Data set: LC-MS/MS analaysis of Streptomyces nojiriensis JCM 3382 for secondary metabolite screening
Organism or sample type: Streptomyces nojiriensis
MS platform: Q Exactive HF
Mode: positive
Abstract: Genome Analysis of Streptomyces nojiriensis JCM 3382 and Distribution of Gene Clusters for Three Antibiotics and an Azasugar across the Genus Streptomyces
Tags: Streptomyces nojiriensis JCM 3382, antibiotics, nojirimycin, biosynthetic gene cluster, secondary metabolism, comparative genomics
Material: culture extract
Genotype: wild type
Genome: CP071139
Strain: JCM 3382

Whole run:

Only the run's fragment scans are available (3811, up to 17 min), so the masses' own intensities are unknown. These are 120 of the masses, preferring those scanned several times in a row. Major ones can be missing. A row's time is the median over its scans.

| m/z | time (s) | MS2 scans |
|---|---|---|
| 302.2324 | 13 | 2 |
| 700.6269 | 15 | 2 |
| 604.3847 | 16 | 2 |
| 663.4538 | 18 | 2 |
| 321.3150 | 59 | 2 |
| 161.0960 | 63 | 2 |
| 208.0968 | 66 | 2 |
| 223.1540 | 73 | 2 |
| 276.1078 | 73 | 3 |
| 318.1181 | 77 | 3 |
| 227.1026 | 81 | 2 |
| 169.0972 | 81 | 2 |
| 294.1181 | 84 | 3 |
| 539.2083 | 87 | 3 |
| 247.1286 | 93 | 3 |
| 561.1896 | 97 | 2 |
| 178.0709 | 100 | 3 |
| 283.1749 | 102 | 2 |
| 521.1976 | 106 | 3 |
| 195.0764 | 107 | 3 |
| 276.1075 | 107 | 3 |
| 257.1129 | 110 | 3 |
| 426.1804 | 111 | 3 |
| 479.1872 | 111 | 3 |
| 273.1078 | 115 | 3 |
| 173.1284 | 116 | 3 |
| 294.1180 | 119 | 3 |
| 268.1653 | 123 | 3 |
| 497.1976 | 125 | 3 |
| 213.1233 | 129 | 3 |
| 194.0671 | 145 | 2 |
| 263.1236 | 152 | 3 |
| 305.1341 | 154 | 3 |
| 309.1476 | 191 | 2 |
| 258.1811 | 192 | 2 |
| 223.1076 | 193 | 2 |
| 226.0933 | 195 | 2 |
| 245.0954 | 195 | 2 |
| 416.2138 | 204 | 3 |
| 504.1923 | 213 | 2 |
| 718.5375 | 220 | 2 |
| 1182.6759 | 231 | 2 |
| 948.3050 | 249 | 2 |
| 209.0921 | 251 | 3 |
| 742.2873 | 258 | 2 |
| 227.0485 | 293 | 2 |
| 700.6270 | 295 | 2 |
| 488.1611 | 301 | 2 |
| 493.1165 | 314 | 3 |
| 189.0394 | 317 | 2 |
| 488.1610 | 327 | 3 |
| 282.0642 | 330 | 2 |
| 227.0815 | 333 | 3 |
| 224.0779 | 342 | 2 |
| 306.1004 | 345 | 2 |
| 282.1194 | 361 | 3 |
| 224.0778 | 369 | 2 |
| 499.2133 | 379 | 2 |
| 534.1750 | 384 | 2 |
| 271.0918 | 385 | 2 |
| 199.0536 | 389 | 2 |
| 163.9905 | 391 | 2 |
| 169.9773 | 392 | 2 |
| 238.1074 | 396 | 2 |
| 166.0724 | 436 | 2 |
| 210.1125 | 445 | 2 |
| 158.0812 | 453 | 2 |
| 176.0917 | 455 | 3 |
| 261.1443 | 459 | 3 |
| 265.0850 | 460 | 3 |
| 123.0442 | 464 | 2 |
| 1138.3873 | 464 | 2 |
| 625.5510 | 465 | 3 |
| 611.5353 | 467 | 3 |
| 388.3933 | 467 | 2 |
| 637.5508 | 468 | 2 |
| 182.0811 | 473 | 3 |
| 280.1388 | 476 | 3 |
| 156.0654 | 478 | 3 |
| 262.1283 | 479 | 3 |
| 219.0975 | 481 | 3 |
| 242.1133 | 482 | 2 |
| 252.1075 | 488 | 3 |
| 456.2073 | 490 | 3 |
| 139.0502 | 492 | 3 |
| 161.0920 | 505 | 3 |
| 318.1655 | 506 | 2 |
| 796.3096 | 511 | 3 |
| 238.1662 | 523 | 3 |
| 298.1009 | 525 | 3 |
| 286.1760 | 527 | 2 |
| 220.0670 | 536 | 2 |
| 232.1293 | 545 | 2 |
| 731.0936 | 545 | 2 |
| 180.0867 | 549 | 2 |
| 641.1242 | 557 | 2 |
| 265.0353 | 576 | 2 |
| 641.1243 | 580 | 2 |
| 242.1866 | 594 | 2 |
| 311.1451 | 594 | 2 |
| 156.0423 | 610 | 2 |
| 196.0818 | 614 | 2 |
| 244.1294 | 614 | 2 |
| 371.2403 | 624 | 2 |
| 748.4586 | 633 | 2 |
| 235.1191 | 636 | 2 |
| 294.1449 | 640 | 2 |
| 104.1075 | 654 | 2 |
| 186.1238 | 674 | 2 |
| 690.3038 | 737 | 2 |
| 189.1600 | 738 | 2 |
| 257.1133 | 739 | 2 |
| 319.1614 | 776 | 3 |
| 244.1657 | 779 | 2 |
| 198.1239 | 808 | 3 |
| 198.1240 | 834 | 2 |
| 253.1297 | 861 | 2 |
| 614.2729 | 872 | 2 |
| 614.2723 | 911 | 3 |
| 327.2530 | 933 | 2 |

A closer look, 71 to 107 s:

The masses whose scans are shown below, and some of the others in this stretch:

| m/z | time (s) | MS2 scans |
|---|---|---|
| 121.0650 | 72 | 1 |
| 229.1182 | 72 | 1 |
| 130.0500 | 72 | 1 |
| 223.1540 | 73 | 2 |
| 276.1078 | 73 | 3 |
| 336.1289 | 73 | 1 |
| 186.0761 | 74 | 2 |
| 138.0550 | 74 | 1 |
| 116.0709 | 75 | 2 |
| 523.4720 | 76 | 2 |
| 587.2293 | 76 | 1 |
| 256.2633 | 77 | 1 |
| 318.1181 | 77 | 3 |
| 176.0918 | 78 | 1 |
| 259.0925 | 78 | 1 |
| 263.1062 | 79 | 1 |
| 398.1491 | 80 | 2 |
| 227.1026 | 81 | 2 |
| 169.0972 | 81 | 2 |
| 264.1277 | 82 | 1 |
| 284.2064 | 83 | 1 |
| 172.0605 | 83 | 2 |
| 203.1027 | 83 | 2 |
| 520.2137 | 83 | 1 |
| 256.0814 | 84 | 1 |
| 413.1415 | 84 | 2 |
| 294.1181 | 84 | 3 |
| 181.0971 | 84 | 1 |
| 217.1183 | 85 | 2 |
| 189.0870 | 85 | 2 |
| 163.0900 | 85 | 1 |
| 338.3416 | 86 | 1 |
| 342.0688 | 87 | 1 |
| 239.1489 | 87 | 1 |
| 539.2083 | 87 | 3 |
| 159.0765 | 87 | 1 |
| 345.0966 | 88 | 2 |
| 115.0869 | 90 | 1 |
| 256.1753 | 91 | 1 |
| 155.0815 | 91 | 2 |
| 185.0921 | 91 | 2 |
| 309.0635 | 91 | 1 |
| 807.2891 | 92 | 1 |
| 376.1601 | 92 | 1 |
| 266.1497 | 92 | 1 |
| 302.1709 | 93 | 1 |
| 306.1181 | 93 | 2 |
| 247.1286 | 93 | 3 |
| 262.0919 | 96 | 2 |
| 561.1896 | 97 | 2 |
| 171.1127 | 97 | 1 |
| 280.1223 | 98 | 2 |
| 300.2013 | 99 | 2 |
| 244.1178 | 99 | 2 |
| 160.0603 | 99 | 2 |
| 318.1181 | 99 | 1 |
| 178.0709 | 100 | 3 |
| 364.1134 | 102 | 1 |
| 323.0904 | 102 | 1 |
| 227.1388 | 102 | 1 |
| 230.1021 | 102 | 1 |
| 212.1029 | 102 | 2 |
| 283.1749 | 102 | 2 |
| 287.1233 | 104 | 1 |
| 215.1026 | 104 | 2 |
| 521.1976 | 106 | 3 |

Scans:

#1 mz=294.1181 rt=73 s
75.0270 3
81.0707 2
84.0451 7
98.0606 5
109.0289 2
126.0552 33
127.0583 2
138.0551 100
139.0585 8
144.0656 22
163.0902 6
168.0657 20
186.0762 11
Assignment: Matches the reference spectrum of N-Acetylmuramic Acid. Formula C11H19NO8, ion [M+H]+, structure O1C(O)C(N=C(C)O)C(OC(C)C(=O)O)C(O)C1CO.
Annotated peaks:
- m/z 84.0451 C4H6NO+
- m/z 98.0606 C5H8NO+ loss of C6H12O7
- m/z 109.0289 C6H5O2+
- m/z 126.0552 C6H8NO2+ loss of C5H12O6
- m/z 138.0551 C7H8NO2+
- m/z 144.0656 C6H10NO3+ loss of C5H10O5
- m/z 168.0657 C8H10NO3+
- m/z 186.0762 C8H12NO4+ loss of C3H8O4

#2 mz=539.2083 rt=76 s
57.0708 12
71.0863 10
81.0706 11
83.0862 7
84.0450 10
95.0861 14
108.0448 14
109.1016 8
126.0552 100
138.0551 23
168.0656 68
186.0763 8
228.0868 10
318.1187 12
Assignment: C21H35N2O14+; most likely C21H34N2O14 as [M+H]+. No structure assigned. (p = 0.94). Likely class: Organooxygen compounds.
Structure candidates for C21H34N2O14 [M+H]+, most likely first:
- (DAG)(NAM)-None, CC(=O)NC1C(OC2C(CO)OC(O)C(NC(C)=O)C2OC(C)C(=O)O)OC(COC(C)=O)C(O)C1O, p=0.12
- CC(=O)NC1C(O)OC(CO)C(OC2OC(COC(C)=O)C(O)C(OC(C)C(=O)O)C2NC(C)=O)C1O (in silico), p=0.08
- (NAG)(DAM)-None, CC(=O)NC1C(OC2C(COC(C)=O)OC(O)C(NC(C)=O)C2OC(C)C(=O)O)OC(CO)C(O)C1O, p=0.05
- not listed, p=0.75
Annotated peaks:
- m/z 57.0708 C4H9+
- m/z 71.0863 C5H11+
- m/z 81.0706 C6H9+
- m/z 83.0862 C6H11+
- m/z 84.0450 C4H6NO+
- m/z 95.0861 C7H11+
- m/z 108.0448 C6H6NO+
- m/z 109.1016 C8H13+
- m/z 126.0552 C6H8NO2+
- m/z 138.0551 C7H8NO2+
- m/z 168.0656 C8H10NO3+
- m/z 186.0763 C8H12NO4+
- m/z 228.0868 C10H14NO5+
- m/z 318.1187 C13H20NO8+

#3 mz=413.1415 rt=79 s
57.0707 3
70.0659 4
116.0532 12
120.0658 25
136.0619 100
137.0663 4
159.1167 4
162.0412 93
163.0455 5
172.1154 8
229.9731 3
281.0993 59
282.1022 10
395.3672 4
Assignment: Level 3: C15H20N6O8 | [M+H]+ | N6-Threonylcarbamoyladenosine or isomer | CC(O)C(NC(=O)Nc1ncnc2c1ncn2C1OC(CO)C(O)C1O)C(=O)O.
Annotated peaks:
- m/z 120.0658 C4H10NO3+
- m/z 136.0619 C5H6N5+

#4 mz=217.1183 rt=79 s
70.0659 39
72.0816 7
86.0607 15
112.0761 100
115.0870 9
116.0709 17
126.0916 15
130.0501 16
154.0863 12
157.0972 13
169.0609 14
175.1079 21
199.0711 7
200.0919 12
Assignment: C9H17N2O4+; most likely C9H16N2O4 as [M+H]+. No structure assigned. (p = 0.96).
Annotated peaks:
- m/z 70.0659 C4H8N+ loss of C5H9NO4
- m/z 72.0816 C4H10N+ loss of C5H7NO4
- m/z 86.0607 C4H8NO+ loss of C5H9NO3
- m/z 112.0761 C6H10NO+ loss of C3H7NO3
- m/z 115.0870 C5H11N2O+ loss of C4H6O3
- m/z 116.0709 C5H10NO2+ loss of C4H7NO2
- m/z 126.0916 C7H12NO+ loss of C2H5NO3
- m/z 130.0501 C5H8NO3+ loss of C4H9NO
- m/z 154.0863 C8H12NO2+ loss of CH5NO2
- m/z 157.0972 C7H13N2O2+ loss of C2H4O2
- m/z 169.0609 C7H9N2O3+
- m/z 175.1079 C7H15N2O3+ loss of C2H2O
- m/z 200.0919 C9H14NO4+ loss of NH3

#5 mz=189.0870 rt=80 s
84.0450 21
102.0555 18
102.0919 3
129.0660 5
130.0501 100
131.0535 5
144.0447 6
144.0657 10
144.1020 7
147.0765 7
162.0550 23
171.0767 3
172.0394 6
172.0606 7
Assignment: [M+H]+ of C7H12N2O4, probably Aceglutamide, CC(=O)NC(CCC(N)=O)C(=O)O. (p = 0.76). Likely class: Carboxylic acids and derivatives.
Structure candidates for C7H12N2O4 [M+H]+, most likely first:
- Aceglutamide, CC(=O)NC(CCC(N)=O)C(=O)O, p=0.76
- not listed, p=0.24
Annotated peaks:
- m/z 84.0450 C4H6NO+ loss of C3H7NO3
- m/z 102.0555 C4H8NO2+ loss of C3H5NO2
- m/z 129.0660 C5H9N2O2+ loss of C2H4O2
- m/z 130.0501 C5H8NO3+ loss of C2H5NO
- m/z 144.0657 C6H10NO3+ loss of CH3NO
- m/z 147.0765 C5H11N2O3+ loss of C2H2O
- m/z 172.0606 C7H10NO4+ loss of NH3

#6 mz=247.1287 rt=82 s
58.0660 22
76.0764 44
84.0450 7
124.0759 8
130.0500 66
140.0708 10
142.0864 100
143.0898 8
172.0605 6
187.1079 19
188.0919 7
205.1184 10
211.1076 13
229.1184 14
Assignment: C10H19N2O5+; most likely C10H18N2O5 as [M+H]+. No structure assigned. (p = 1.00). Likely class: Carboxylic acids and derivatives.
Annotated peaks:
- m/z 58.0660 C3H8N+ loss of C7H11NO5
- m/z 76.0764 C3H10NO+ loss of C7H9NO4
- m/z 84.0450 C4H6NO+ loss of C6H13NO4
- m/z 124.0759 C7H10NO+ loss of C3H9NO4
- m/z 130.0500 C5H8NO3+ loss of C5H11NO2
- m/z 140.0708 C7H10NO2+ loss of C3H9NO3
- m/z 142.0864 C7H12NO2+ loss of C3H7NO3
- m/z 172.0605 C7H10NO4+ loss of C3H9NO
- m/z 187.1079 C8H15N2O3+ loss of C2H4O2
- m/z 188.0919 C8H14NO4+ loss of C2H5NO
- m/z 205.1184 C8H17N2O4+ loss of C2H2O
- m/z 211.1076 C10H15N2O3+ loss of 2 H2O
- m/z 229.1184 C10H17N2O4+ loss of H2O

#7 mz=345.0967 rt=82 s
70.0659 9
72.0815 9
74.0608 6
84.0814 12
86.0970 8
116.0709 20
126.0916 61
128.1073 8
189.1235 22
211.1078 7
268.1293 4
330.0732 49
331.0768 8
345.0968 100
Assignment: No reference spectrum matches. No confident formula. By mass alone: 128.1073 C7H14NO+, 126.0916 C7H12NO+, 116.0709 C5H10NO2+, 86.0970 C5H12N+, 84.0814 C5H10N+. Possible markers: 84.0814 (lysine or pipecolate immonium).

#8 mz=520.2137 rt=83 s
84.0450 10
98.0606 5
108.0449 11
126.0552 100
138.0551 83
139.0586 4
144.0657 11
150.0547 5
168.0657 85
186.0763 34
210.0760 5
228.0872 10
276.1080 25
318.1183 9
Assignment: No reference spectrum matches. No confident formula. By mass alone: 168.0657 C8H10NO3+, 144.0657 C6H10NO3+, 138.0551 C7H8NO2+, 126.0552 C6H8NO2+, 108.0449 C6H6NO+, 98.0606 C5H8NO+, 84.0450 C4H6NO+.

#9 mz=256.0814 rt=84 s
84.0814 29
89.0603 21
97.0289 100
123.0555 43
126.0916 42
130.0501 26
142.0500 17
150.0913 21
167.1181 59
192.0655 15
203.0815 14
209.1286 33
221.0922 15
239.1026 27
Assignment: Tentative composition C11H14NO6+. (p = 0.86).
Annotated peaks:
- m/z 84.0814 C5H10N+ loss of C6H4O6
- m/z 89.0603 C4H9O2+ loss of C7H5NO4
- m/z 97.0289 C5H5O2+ loss of C6H9NO4
- m/z 126.0916 C7H12NO+ loss of C4H2O5
- m/z 130.0501 C5H8NO3+ loss of C6H6O3
- m/z 142.0500 C6H8NO3+ loss of C5H6O3
- m/z 150.0913 C9H12NO+ loss of C2H2O5
- m/z 192.0655 C10H10NO3+ loss of CH2O2 + H2O

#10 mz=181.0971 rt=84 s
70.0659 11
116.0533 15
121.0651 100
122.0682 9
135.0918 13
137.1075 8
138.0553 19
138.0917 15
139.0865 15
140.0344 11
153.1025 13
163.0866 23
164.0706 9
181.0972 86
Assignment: Composition C9H13N2O2+; not identified further. Possibly formed in the source. (p = 0.99).
Annotated peaks:
- m/z 70.0659 C4H8N+ loss of C5H5NO2
- m/z 121.0651 C8H9O+ loss of CH4N2O
- m/z 135.0918 C8H11N2+ loss of CH2O2
- m/z 137.1075 C8H13N2+ loss of CO2
- m/z 138.0553 C7H8NO2+ loss of C2H5N
- m/z 138.0917 C8H12NO+ loss of HNCO
- m/z 139.0865 C7H11N2O+ loss of C2H2O
- m/z 153.1025 C8H13N2O+ loss of CO
- m/z 163.0866 C9H11N2O+ loss of H2O
- m/z 164.0706 C9H10NO2+ loss of NH3
- m/z 181.0972 C9H13N2O2+ (precursor)

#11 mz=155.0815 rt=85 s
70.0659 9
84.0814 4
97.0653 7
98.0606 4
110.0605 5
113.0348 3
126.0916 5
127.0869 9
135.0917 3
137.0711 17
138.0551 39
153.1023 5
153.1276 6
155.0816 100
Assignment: Composition C7H11N2O2+; not identified further. (p = 1.00).
Annotated peaks:
- m/z 70.0659 C4H8N+ loss of C3H3NO2
- m/z 84.0814 C5H10N+ loss of C2HNO2
- m/z 97.0653 C6H9O+ loss of CH2N2O
- m/z 98.0606 C5H8NO+ loss of C2H3NO
- m/z 110.0605 C6H8NO+ loss of CH3NO
- m/z 113.0348 C4H5N2O2+ loss of C3H6
- m/z 127.0869 C6H11N2O+ loss of CO
- m/z 137.0711 C7H9N2O+ loss of H2O
- m/z 138.0551 C7H8NO2+ loss of NH3
- m/z 155.0816 C7H11N2O2+ (precursor)

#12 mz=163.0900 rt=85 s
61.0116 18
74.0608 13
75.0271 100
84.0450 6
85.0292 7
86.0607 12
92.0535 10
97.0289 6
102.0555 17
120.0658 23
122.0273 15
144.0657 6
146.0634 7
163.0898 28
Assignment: C6H15N2OS+; most likely C6H14N2OS as [M+H]+. No structure assigned. (p = 0.85).
Structure candidates for C6H14N2OS [M+H]+, most likely first:
- 3-amino-N-(2-methylsulfanylethyl)propanamide, CSCCNC(=O)CCN, p=0.49
- not listed, p=0.51
Annotated peaks:
- m/z 61.0116 C2H5S+ loss of C4H10N2O
- m/z 74.0608 C3H8NO+ loss of C3H7NS
- m/z 75.0271 C3H7S+ loss of C3H8N2O
- m/z 84.0450 C4H6NO+
- m/z 86.0607 C4H8NO+ loss of C2H7NS
- m/z 92.0535 C3H10NS+ loss of C3H5NO
- m/z 146.0634 C6H12NOS+ loss of NH3
- m/z 163.0898 C6H15N2OS+ (precursor)

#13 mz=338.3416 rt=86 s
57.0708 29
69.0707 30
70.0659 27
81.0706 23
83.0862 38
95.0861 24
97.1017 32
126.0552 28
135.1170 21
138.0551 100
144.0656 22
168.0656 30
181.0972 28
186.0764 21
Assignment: Composition C22H44NO+; not identified further. (p = 0.92).
Annotated peaks:
- m/z 57.0708 C4H9+
- m/z 69.0707 C5H9+
- m/z 70.0659 C4H8N+
- m/z 81.0706 C6H9+
- m/z 83.0862 C6H11+
- m/z 95.0861 C7H11+
- m/z 97.1017 C7H13+
- m/z 135.1170 C10H15+

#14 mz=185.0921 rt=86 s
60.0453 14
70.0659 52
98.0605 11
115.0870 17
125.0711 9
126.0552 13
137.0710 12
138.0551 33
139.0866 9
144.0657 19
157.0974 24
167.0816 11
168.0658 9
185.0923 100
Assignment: Composition C8H13N2O3+; not identified further. (p = 1.00).
Annotated peaks:
- m/z 60.0453 C2H6NO+ loss of C6H7NO2
- m/z 70.0659 C4H8N+ loss of C4H5NO3
- m/z 98.0605 C5H8NO+ loss of C3H5NO2
- m/z 115.0870 C5H11N2O+ loss of C3H2O2
- m/z 125.0711 C6H9N2O+ loss of C2H4O2
- m/z 126.0552 C6H8NO2+ loss of C2H5NO
- m/z 137.0710 C7H9N2O+ loss of CH4O2
- m/z 138.0551 C7H8NO2+ loss of CH5NO
- m/z 139.0866 C7H11N2O+ loss of CH2O2
- m/z 144.0657 C6H10NO3+ loss of C2H3N
- m/z 157.0974 C7H13N2O2+ loss of CO
- m/z 167.0816 C8H11N2O2+ loss of H2O
- m/z 168.0658 C8H10NO3+ loss of NH3
- m/z 185.0923 C8H13N2O3+ (precursor)

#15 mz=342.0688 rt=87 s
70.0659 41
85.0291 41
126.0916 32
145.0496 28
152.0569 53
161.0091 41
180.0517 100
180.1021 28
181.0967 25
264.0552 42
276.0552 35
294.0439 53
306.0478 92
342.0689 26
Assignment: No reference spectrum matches. No confident formula. Mass differences fit 2 H2O to 306.0478. By mass alone: 126.0916 C7H12NO+, 85.0291 C4H5O2+.

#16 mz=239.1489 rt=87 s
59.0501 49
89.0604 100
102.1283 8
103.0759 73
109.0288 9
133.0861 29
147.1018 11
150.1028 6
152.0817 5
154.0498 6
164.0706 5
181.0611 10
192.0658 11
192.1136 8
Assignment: C10H23O6+; most likely C10H22O6 as [M+H]+. No structure assigned. (p = 0.93).
Structure candidates for C10H22O6 [M+H]+, most likely first:
- COCCOCCOCCOCCOOC, p=0.05
- pentaethylene glycol, OCCOCCOCCOCCOCCO, p=0.05
- COCCOCCOCOCCOCCO (in silico), p=0.04
- not listed, p=0.86
Annotated peaks:
- m/z 59.0501 C3H7O+ loss of C7H16O5
- m/z 89.0604 C4H9O2+ loss of C6H14O4
- m/z 103.0759 C5H11O2+ loss of C5H12O4
- m/z 109.0288 C6H5O2+
- m/z 133.0861 C6H13O3+ loss of C4H10O3
- m/z 147.1018 C7H15O3+ loss of C3H8O3

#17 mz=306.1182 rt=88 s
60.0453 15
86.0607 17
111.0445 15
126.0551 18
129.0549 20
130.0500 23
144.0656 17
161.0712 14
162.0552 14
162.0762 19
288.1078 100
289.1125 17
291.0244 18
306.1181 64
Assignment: Composition C12H20NO8+; not identified further. (p = 0.90).
Annotated peaks:
- m/z 60.0453 C2H6NO+
- m/z 86.0607 C4H8NO+
- m/z 111.0445 C6H7O2+ loss of C6H13NO6
- m/z 126.0551 C6H8NO2+ loss of C6H12O6
- m/z 129.0549 C6H9O3+ loss of C6H11NO5
- m/z 130.0500 C5H8NO3+ loss of C7H12O5
- m/z 144.0656 C6H10NO3+ loss of C6H10O5
- m/z 162.0552 C9H8NO2+
- m/z 162.0762 C6H12NO4+ loss of C6H8O4
- m/z 306.1181 C12H20NO8+ (precursor)

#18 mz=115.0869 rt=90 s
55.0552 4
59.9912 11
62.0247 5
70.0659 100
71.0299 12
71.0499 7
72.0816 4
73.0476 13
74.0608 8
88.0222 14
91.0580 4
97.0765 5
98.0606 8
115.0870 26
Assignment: Composition C5H11N2O+; not identified further. Possibly formed in the source. (p = 0.94).
Annotated peaks:
- m/z 70.0659 C4H8N+ loss of CH3NO
- m/z 71.0499 C4H7O+ loss of CH4N2
- m/z 72.0816 C4H10N+ loss of HNCO
- m/z 74.0608 C3H8NO+ loss of C2H3N
- m/z 97.0765 C5H9N2+ loss of H2O
- m/z 98.0606 C5H8NO+ loss of NH3
- m/z 115.0870 C5H11N2O+ (precursor)

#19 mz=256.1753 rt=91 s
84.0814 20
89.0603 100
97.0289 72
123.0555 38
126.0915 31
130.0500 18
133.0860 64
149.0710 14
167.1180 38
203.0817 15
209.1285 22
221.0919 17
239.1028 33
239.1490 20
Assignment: Comes out with scan 16, and together they fit one molecule, C10H22O6, as [M+H]+ there and [M+NH4]+ here. The ion is then C10H26NO6+.
Annotated peaks:
- m/z 89.0603 C4H9O2+
- m/z 97.0289 C5H5O2+
- m/z 133.0860 C6H13O3+
- m/z 239.1490 C10H23O6+ loss of NH3

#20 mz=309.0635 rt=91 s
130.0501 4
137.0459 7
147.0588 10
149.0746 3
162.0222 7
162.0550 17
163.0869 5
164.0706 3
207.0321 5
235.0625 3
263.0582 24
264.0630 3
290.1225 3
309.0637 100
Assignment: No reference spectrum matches. No confident formula. Mass differences fit CH2O2 to 263.0582. By mass alone: 137.0459 C5H5N4O+, 130.0501 C5H8NO3+.

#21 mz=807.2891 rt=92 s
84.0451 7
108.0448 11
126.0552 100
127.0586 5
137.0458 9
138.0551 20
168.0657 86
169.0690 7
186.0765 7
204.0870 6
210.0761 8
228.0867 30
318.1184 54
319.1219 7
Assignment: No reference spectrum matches. No confident formula. By mass alone: 168.0657 C8H10NO3+, 138.0551 C7H8NO2+, 137.0458 C5H5N4O+, 126.0552 C6H8NO2+, 108.0448 C6H6NO+, 84.0451 C4H6NO+.

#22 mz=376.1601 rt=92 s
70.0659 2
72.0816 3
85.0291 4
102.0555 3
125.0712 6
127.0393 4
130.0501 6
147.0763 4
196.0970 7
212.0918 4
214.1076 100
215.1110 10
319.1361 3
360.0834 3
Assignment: C16H26NO9+; most likely C16H25NO9 as [M+H]+. No structure assigned. (p = 0.97).
Annotated peaks:
- m/z 127.0393 C6H7O3+
- m/z 130.0501 C5H8NO3+
- m/z 196.0970 C10H14NO3+ loss of C6H12O6
- m/z 212.0918 C10H14NO4+ loss of C6H12O5
- m/z 214.1076 C10H16NO4+ loss of C6H10O5

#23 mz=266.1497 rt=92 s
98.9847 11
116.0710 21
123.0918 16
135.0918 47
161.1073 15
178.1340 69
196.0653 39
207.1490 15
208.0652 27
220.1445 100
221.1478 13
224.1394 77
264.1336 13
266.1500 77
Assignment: C13H20N3O3+; most likely C13H19N3O3 as [M+H]+. No structure assigned. (p = 0.84).
Annotated peaks:
- m/z 116.0710 C5H10NO2+ loss of C8H10N2O
- m/z 123.0918 C7H11N2+ loss of C6H9NO3
- m/z 135.0918 C8H11N2+ loss of C5H9NO3
- m/z 161.1073 C10H13N2+ loss of C3H7NO3
- m/z 178.1340 C10H16N3+ loss of C3H4O3
- m/z 207.1490 C12H19N2O+ loss of CHNO2
- m/z 220.1445 C12H18N3O+ loss of CH2O2
- m/z 224.1394 C11H18N3O2+ loss of C2H2O
- m/z 266.1500 C13H20N3O3+ (precursor)

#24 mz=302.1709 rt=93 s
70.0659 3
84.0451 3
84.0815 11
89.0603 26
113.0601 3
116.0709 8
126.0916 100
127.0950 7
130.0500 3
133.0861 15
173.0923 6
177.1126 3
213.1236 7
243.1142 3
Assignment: C13H24N3O5+; most likely C13H23N3O5 as [M+H]+. No structure assigned. (p = 0.90).
Annotated peaks:
- m/z 84.0815 C5H10N+
- m/z 89.0603 C4H9O2+
- m/z 116.0709 C5H10NO2+ loss of C8H14N2O3
- m/z 126.0916 C7H12NO+ loss of C6H12N2O4
- m/z 133.0861 C6H13O3+ loss of C7H11N3O2
- m/z 173.0923 C7H13N2O3+ loss of C6H11NO2
- m/z 213.1236 C10H17N2O3+ loss of C3H7NO2

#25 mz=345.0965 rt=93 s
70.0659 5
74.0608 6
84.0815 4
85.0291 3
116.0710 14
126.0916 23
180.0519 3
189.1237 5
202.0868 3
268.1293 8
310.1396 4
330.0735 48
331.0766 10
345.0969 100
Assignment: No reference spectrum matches. No confident formula. By mass alone: 126.0916 C7H12NO+, 116.0710 C5H10NO2+, 85.0291 C4H5O2+, 84.0815 C5H10N+.

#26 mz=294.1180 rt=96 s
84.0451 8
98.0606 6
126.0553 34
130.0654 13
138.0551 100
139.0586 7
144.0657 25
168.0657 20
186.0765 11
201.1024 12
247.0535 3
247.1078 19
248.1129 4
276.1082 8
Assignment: [M+H]+ of C11H19NO8; probably N-Acetylmuramic Acid, CC(=O)NC1C(O)OC(CO)C(O)C1OC(C)C(=O)O or a near isomer. (p = 0.87). Likely class: Organooxygen compounds.
Structure candidates for C11H19NO8 [M+H]+, most likely first:
- N-Acetylmuramic Acid, CC(=O)NC1C(O)OC(CO)C(O)C1OC(C)C(=O)O, p=0.45
- not listed, p=0.55
Annotated peaks:
- m/z 84.0451 C4H6NO+
- m/z 98.0606 C5H8NO+ loss of C6H12O7
- m/z 126.0553 C6H8NO2+ loss of C5H12O6
- m/z 130.0654 C9H8N+
- m/z 138.0551 C7H8NO2+
- m/z 144.0657 C6H10NO3+ loss of C5H10O5
- m/z 168.0657 C8H10NO3+
- m/z 186.0765 C8H12NO4+ loss of C3H8O4
- m/z 276.1082 C11H18NO7+ loss of H2O

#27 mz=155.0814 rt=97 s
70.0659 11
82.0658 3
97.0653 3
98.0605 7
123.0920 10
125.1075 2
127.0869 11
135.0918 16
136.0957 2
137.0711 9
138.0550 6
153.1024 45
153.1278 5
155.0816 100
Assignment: Tentative composition C7H11N2O2+.

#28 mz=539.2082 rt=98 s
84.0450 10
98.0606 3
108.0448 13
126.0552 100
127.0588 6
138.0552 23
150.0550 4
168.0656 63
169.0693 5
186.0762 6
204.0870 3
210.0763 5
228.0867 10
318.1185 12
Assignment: C21H35N2O14+; most likely C21H34N2O14 as [M+H]+. No structure assigned. (p = 0.99).
Structure candidates for C21H34N2O14 [M+H]+, most likely first:
- (DAG)(NAM)-None, CC(=O)NC1C(OC2C(CO)OC(O)C(NC(C)=O)C2OC(C)C(=O)O)OC(COC(C)=O)C(O)C1O, p=0.12
- CC(=O)NC1C(O)OC(CO)C(OC2OC(COC(C)=O)C(O)C(OC(C)C(=O)O)C2NC(C)=O)C1O (in silico), p=0.08
- (NAG)(DAM)-None, CC(=O)NC1C(OC2C(COC(C)=O)OC(O)C(NC(C)=O)C2OC(C)C(=O)O)OC(CO)C(O)C1O, p=0.05
- not listed, p=0.75
Annotated peaks:
- m/z 84.0450 C4H6NO+
- m/z 108.0448 C6H6NO+
- m/z 126.0552 C6H8NO2+
- m/z 138.0552 C7H8NO2+
- m/z 168.0656 C8H10NO3+
- m/z 186.0762 C8H12NO4+
- m/z 210.0763 C10H12NO4+
- m/z 228.0867 C10H14NO5+
- m/z 318.1185 C13H20NO8+

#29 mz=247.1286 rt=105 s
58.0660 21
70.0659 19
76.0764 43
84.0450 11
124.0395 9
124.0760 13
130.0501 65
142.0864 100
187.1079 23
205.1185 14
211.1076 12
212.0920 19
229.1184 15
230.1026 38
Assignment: C10H19N2O5+; most likely C10H18N2O5 as [M+H]+. No structure assigned. (p = 0.98).
Annotated peaks:
- m/z 58.0660 C3H8N+ loss of C7H11NO5
- m/z 70.0659 C4H8N+ loss of C6H11NO5
- m/z 76.0764 C3H10NO+ loss of C7H9NO4
- m/z 84.0450 C4H6NO+ loss of C6H13NO4
- m/z 124.0395 C6H6NO2+
- m/z 124.0760 C7H10NO+ loss of C3H9NO4
- m/z 130.0501 C5H8NO3+ loss of C5H11NO2
- m/z 142.0864 C7H12NO2+ loss of C3H7NO3
- m/z 187.1079 C8H15N2O3+ loss of C2H4O2
- m/z 205.1185 C8H17N2O4+ loss of C2H2O
- m/z 211.1076 C10H15N2O3+ loss of 2 H2O
- m/z 212.0920 C10H14NO4+ loss of H2O + NH3
- m/z 229.1184 C10H17N2O4+ loss of H2O
- m/z 230.1026 C10H16NO5+ loss of NH3

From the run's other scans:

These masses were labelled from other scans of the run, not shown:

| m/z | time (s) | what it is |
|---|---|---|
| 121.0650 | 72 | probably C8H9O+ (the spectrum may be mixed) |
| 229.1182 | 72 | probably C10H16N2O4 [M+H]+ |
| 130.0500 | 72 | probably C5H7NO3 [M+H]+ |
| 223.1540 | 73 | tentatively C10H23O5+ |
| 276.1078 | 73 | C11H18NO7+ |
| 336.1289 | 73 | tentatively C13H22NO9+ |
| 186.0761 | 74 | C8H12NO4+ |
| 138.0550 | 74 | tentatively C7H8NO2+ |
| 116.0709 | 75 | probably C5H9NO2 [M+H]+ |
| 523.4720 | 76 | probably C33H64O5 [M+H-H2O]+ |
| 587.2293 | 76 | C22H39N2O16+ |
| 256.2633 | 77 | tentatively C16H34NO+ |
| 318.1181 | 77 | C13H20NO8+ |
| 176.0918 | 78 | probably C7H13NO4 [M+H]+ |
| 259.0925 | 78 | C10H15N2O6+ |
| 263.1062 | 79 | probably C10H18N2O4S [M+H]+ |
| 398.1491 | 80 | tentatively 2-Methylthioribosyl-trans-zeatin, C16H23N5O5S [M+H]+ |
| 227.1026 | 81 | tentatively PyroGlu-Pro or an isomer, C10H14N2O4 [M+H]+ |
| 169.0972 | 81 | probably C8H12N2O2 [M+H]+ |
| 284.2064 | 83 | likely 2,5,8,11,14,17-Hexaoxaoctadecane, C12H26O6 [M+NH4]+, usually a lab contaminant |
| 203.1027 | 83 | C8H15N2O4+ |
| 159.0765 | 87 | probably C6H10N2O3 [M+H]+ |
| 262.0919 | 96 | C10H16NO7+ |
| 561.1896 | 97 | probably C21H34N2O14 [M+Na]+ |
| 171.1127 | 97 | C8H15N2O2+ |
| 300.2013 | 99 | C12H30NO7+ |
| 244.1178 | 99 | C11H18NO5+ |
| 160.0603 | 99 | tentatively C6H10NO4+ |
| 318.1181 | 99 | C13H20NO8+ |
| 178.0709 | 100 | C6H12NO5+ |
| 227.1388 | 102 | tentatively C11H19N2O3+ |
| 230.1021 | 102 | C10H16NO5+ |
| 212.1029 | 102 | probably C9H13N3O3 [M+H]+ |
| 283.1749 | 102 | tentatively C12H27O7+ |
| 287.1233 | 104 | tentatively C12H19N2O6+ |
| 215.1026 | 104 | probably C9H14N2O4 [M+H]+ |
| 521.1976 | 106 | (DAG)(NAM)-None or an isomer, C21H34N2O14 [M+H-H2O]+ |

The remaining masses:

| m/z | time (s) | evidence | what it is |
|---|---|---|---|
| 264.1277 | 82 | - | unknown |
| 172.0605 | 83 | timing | probably [M+H-NH3]+ of the molecule that gives 189.0870 (likely Aceglutamide) |
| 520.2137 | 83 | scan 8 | unknown |
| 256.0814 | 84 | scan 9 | tentatively C11H14NO6+ |
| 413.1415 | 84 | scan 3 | tentatively N6-Threonylcarbamoyladenosine or an isomer, C15H20N6O8 [M+H]+ |
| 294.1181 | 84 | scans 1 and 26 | putatively N-Acetylmuramic Acid, C11H19NO8 [M+H]+ |
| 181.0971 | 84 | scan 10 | C9H13N2O2+ |
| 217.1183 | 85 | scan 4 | probably C9H16N2O4 [M+H]+ |
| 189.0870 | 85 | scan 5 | likely Aceglutamide, C7H12N2O4 [M+H]+ |
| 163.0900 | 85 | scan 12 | probably C6H14N2OS [M+H]+ |
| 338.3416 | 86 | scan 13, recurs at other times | C22H44NO+ (perhaps background, or a peak's tail) |
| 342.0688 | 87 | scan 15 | unknown |
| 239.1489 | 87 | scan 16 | probably C10H22O6 [M+H]+ |
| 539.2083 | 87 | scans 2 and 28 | probably C21H34N2O14 [M+H]+ |
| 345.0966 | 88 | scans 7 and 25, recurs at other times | unknown (perhaps background, or a peak's tail) |
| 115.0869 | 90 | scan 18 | C5H11N2O+ |
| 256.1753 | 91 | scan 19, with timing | probably [M+NH4]+ of the molecule that gives 239.1489 (C10H22O6) |
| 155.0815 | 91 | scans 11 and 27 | C7H11N2O2+ |
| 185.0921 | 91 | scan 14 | C8H13N2O3+ |
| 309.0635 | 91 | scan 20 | unknown |
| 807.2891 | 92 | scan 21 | unknown |
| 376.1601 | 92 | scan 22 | probably C16H25NO9 [M+H]+ |
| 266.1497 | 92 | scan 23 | probably C13H19N3O3 [M+H]+ |
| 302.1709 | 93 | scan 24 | probably C13H23N3O5 [M+H]+ |
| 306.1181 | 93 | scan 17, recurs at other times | C12H20NO8+ (perhaps background, or a peak's tail) |
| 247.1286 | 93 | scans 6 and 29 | probably C10H18N2O5 [M+H]+ |
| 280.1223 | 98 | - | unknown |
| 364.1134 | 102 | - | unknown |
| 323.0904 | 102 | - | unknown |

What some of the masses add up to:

- At 85 s, 2 masses probably come from one molecule, likely Aceglutamide (C7H12N2O4): 189.0870 [M+H]+ and 172.0605 [M+H-NH3]+.
- At 87 s, 2 masses probably come from one molecule, C10H22O6: 239.1489 [M+H]+ and 256.1753 [M+NH4]+.